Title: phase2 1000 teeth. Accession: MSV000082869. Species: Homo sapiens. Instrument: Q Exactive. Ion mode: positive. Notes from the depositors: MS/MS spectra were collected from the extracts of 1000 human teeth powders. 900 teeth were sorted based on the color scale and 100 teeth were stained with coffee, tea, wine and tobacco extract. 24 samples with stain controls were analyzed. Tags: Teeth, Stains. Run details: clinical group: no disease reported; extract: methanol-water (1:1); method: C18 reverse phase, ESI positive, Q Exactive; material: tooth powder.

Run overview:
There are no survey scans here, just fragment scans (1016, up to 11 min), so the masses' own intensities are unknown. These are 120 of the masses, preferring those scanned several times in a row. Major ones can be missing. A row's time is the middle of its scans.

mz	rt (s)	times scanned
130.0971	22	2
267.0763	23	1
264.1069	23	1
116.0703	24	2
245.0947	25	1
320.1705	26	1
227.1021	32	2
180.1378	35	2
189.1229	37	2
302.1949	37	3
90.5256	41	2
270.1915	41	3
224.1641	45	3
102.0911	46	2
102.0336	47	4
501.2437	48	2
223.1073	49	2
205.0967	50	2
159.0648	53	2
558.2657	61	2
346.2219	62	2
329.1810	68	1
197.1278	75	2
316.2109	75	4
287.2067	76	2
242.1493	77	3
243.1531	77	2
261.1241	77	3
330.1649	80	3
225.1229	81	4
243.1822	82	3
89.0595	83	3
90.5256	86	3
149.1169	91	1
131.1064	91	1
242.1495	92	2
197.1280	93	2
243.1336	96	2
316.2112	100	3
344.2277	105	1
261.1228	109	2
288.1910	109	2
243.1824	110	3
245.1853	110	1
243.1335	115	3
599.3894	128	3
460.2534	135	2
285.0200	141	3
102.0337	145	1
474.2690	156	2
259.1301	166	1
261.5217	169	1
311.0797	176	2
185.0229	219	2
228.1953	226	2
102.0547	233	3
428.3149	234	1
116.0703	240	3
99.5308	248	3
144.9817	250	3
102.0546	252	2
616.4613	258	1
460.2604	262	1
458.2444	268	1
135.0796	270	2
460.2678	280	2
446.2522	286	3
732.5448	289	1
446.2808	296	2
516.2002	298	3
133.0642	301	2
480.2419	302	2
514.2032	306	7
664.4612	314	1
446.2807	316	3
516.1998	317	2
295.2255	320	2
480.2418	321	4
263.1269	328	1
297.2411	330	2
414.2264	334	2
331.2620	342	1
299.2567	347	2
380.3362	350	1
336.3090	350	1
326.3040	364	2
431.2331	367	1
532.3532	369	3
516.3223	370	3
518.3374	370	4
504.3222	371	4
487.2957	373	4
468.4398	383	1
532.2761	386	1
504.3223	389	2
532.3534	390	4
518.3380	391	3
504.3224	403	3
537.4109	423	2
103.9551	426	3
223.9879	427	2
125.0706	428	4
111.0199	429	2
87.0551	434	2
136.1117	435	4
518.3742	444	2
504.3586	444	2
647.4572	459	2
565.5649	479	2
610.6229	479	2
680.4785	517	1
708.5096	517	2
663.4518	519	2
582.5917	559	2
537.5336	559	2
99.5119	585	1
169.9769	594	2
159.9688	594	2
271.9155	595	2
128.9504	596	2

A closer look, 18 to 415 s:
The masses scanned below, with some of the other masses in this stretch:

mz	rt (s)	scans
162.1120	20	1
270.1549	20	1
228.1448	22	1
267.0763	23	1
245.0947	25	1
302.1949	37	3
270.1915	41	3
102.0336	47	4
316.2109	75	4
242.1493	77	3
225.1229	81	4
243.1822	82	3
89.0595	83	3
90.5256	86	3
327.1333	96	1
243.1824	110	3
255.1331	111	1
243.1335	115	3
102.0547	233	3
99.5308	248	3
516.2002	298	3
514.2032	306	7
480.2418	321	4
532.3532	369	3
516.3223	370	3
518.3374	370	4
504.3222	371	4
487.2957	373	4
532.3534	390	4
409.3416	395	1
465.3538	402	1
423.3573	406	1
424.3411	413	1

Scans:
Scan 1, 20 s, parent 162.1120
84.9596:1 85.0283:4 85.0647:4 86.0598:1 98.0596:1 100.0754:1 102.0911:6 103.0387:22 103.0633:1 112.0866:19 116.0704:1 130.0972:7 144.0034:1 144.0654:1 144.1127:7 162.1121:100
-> Composition C7H16NO3+; not identified further. Likely class: Organonitrogen compounds.
Annotated peaks: m/z 85.0283 C4H5O2+; m/z 85.0647 C5H9O+ loss of C2H7NO2; m/z 98.0596 C5H8NO+; m/z 100.0754 C5H10NO+ loss of C2H6O2; m/z 102.0911 C5H12NO+ loss of C2H4O2; m/z 103.0387 C4H7O3+ loss of C3H9N; m/z 116.0704 C5H10NO2+ loss of C2H6O; m/z 162.1121 precursor

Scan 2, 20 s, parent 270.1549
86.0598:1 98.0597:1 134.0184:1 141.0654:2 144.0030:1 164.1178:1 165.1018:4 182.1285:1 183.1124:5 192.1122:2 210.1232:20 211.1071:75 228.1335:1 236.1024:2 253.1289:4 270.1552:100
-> C11H20N5O3+; most likely C11H19N5O3 as [M+H]+. No structure assigned. Likely class: Carboxylic acids and derivatives.
Annotated peaks: m/z 165.1018 C9H13N2O+ loss of C2H7N3O2; m/z 183.1124 C9H15N2O2+ loss of C2H5N3O; m/z 210.1232 C10H16N3O2+ loss of CH4N2O; m/z 211.1071 C10H15N2O3+ loss of CH5N3; m/z 253.1289 C11H17N4O3+ loss of NH3; m/z 270.1552 precursor

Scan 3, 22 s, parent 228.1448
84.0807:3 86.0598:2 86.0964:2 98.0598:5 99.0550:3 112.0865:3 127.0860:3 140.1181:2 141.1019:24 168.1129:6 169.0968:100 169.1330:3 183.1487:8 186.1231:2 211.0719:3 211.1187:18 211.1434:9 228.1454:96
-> C9H18N5O2+; most likely C9H17N5O2 as [M+H]+. No structure assigned. Likely class: Carboxylic acids and derivatives.
Ranked candidates for C9H17N5O2 [M+H]+: 0.13 CC1NC(=O)C(CCCNC(=N)N)NC1=O (in silico); 0.87 none of these
Annotated peaks: m/z 98.0598 C5H8NO+ loss of C4H10N4O; m/z 141.1019 C7H13N2O+ loss of C2H5N3O; m/z 168.1129 C8H14N3O+ loss of CH4N2O; m/z 169.0968 C8H13N2O2+ loss of CH5N3; m/z 211.1187 C9H15N4O2+ loss of NH3; m/z 228.1454 precursor

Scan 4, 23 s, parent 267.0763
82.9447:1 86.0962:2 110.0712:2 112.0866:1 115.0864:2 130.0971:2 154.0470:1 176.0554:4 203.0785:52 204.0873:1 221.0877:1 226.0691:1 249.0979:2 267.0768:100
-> C10H16N2NaO3S+; most likely C10H16N2O3S as [M+Na]+. No structure assigned. Likely class: Carboxylic acids and derivatives. Another ion of the same compound would help confirm this.
Annotated peaks: m/z 203.0785 C9H12N2NaO2+ loss of CH4OS; m/z 267.0768 precursor

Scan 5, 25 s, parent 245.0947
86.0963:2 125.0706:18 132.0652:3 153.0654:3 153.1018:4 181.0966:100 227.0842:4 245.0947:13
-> Appears at about the same time as scan 4, and the two masses fit one molecule, C10H16N2O3S, as [M+Na]+ there and [M+H]+ here. Tentatively Cyclo(L-Pro-OMet), C[S+]([O-])CCC1NC(=O)C2CCCN2C1=O or a related isomer (C10H16N2O3S, [M+H]+). Likely class: Carboxylic acids and derivatives.
Annotated peaks: m/z 125.0706 C6H9N2O+ loss of C4H8O2S; m/z 153.1018 C8H13N2O+ loss of C2H4O2S; m/z 181.0966 C9H13N2O2+ loss of CH4OS; m/z 227.0842 C10H15N2O2S+ loss of H2O; m/z 245.0947 precursor

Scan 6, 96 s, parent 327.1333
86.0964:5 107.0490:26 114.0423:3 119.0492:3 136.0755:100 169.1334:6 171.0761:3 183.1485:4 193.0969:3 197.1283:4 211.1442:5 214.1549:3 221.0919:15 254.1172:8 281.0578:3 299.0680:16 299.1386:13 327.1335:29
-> Composition C18H19N2O4+; not identified further. Likely class: Carboxylic acids and derivatives.
Annotated peaks: m/z 86.0964 C5H12N+; m/z 107.0490 C7H7O+; m/z 136.0755 C8H10NO+ loss of C10H9NO3; m/z 221.0919 C11H13N2O3+ loss of C7H6O; m/z 254.1172 C16H16NO2+ loss of C2H3NO2; m/z 299.1386 C17H19N2O3+ loss of CO; m/z 327.1335 precursor

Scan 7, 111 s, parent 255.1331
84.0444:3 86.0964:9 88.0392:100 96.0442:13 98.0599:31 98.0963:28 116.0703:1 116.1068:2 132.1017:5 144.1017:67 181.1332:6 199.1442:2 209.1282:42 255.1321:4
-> C12H19N2O4+; most likely C12H18N2O4 as [M+H]+. No structure assigned. Likely class: Carboxylic acids and derivatives.
Annotated peaks: m/z 86.0964 C5H12N+ loss of C7H7NO4; m/z 88.0392 C3H6NO2+ loss of C9H13NO2; m/z 96.0442 C5H6NO+ loss of C7H13NO3; m/z 98.0599 C5H8NO+ loss of C7H11NO3; m/z 98.0963 C6H12N+ loss of C6H7NO4; m/z 132.1017 C6H14NO2+ loss of C6H5NO2; m/z 144.1017 C7H14NO2+ loss of C5H5NO2; m/z 181.1332 C10H17N2O+ loss of C2H2O3; m/z 209.1282 C11H17N2O2+ loss of CH2O2; m/z 255.1321 precursor

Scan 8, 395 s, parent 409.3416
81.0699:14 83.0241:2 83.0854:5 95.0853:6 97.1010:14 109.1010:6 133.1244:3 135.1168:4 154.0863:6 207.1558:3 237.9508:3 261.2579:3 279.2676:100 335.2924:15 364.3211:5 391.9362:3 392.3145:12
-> Composition C24H45N2O3+; not identified further.
Annotated peaks: m/z 81.0699 C6H9+; m/z 83.0854 C6H11+; m/z 95.0853 C7H11+; m/z 97.1010 C7H13+; m/z 109.1010 C8H13+; m/z 154.0863 C8H12NO2+; m/z 279.2676 C19H35O+ loss of C5H10N2O2; m/z 335.2924 C22H39O2+ loss of C2H6N2O; m/z 364.3211 C23H42NO2+ loss of CH3NO; m/z 392.3145 C24H42NO3+ loss of NH3

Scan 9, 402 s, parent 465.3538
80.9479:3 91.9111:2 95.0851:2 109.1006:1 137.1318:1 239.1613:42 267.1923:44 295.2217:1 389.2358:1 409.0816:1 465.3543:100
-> Composition C26H50NaO5+; not identified further.
Annotated peaks: m/z 95.0851 C7H11+; m/z 239.1613 C12H24NaO3+; m/z 267.1923 C14H28NaO3+ loss of C12H22O2; m/z 465.3543 precursor

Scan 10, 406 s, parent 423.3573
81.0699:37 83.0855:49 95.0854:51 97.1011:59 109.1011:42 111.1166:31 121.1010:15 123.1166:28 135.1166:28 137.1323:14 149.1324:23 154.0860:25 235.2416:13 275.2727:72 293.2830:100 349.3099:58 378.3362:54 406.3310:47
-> C25H47N2O3+ fits the precursor's mass; [M+H]+ of C25H46N2O3. Structure not assigned.
Annotated peaks: m/z 81.0699 C6H9+; m/z 83.0855 C6H11+; m/z 95.0854 C7H11+; m/z 97.1011 C7H13+; m/z 109.1011 C8H13+; m/z 111.1166 C8H15+; m/z 121.1010 C9H13+; m/z 123.1166 C9H15+; m/z 135.1166 C10H15+; m/z 137.1323 C10H17+; m/z 149.1324 C11H17+; m/z 154.0860 C8H12NO2+; m/z 235.2416 C17H31+ loss of C8H16N2O3; m/z 275.2727 C20H35+ loss of C5H12N2O3; m/z 293.2830 C20H37O+ loss of C5H10N2O2; m/z 349.3099 C23H41O2+ loss of C2H6N2O; m/z 378.3362 C24H44NO2+ loss of CH3NO; m/z 406.3310 C25H44NO3+ loss of NH3

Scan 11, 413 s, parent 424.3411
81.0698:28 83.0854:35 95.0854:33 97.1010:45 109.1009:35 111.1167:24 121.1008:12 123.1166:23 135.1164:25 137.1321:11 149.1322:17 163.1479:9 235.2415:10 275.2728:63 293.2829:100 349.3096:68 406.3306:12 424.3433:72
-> Composition C25H46NO4+; not identified further.
Annotated peaks: m/z 81.0698 C6H9+; m/z 83.0854 C6H11+; m/z 95.0854 C7H11+; m/z 97.1010 C7H13+; m/z 109.1009 C8H13+; m/z 111.1167 C8H15+; m/z 121.1008 C9H13+; m/z 123.1166 C9H15+; m/z 135.1164 C10H15+; m/z 137.1321 C10H17+; m/z 149.1322 C11H17+; m/z 163.1479 C12H19+; m/z 235.2415 C17H31+ loss of C8H15NO4; m/z 275.2728 C20H35+ loss of C5H11NO4; m/z 293.2829 C20H37O+ loss of C5H9NO3; m/z 349.3096 C23H41O2+ loss of C2H5NO2; m/z 406.3306 C25H44NO3+ loss of H2O; m/z 424.3433 precursor

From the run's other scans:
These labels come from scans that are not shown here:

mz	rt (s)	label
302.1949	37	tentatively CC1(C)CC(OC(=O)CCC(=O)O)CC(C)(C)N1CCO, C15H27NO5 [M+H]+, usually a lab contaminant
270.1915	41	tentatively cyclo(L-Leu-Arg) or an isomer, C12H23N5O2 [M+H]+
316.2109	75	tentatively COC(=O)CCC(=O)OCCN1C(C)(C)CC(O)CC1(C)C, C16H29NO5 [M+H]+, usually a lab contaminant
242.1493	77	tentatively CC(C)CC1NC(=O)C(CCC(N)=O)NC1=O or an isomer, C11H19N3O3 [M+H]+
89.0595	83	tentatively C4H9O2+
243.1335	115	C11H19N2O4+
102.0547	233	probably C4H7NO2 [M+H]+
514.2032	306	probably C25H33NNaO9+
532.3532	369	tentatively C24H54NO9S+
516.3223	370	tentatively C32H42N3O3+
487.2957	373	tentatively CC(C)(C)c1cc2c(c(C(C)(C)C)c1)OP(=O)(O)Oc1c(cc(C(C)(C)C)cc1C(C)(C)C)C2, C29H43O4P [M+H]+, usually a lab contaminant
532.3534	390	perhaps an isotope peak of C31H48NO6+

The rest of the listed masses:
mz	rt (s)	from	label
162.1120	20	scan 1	C7H16NO3+
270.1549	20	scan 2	probably C11H19N5O3 [M+H]+
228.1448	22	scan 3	probably C9H17N5O2 [M+H]+
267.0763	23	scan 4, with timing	probably [M+Na]+ of the molecule that gives 245.0947 (tentatively Cyclo(L-Pro-OMet) or an isomer)
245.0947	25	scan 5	tentatively Cyclo(L-Pro-OMet) or an isomer, C10H16N2O3S [M+H]+
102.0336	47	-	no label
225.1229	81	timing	probably [M+H-NH3]+ of the molecule that gives 242.1493 (tentatively CC(C)CC1NC(=O)C(CCC(N)=O)NC1=O or an isomer)
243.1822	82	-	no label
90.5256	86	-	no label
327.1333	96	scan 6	C18H19N2O4+
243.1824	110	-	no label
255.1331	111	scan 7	probably C12H18N2O4 [M+H]+
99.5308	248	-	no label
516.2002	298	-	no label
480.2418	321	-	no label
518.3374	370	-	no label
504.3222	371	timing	probably [M+NH4]+ of the molecule that gives 487.2957 (C29H43O4P), usually a lab contaminant
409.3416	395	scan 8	C24H45N2O3+
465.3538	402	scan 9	C26H50NaO5+
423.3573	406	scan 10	probably C25H46N2O3 [M+H]+
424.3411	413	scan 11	C25H46NO4+

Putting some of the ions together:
- At 25 s, 2 masses probably come from one molecule, tentatively Cyclo(L-Pro-OMet) or an isomer (C10H16N2O3S): 245.0947 [M+H]+ and 267.0763 [M+Na]+.
- At 77 s, 2 masses probably come from one molecule, tentatively CC(C)CC1NC(=O)C(CCC(N)=O)NC1=O or an isomer (C11H19N3O3): 242.1493 [M+H]+ and 225.1229 [M+H-NH3]+.
- At 373 s, 2 masses probably come from one molecule, tentatively CC(C)(C)c1cc2c(c(C(C)(C)C)c1)OP(=O)(O)Oc1c(cc(C(C)(C)C)cc1C(C)(C)C)C2 (C29H43O4P), usually a lab contaminant: 487.2957 [M+H]+ and 504.3222 [M+NH4]+.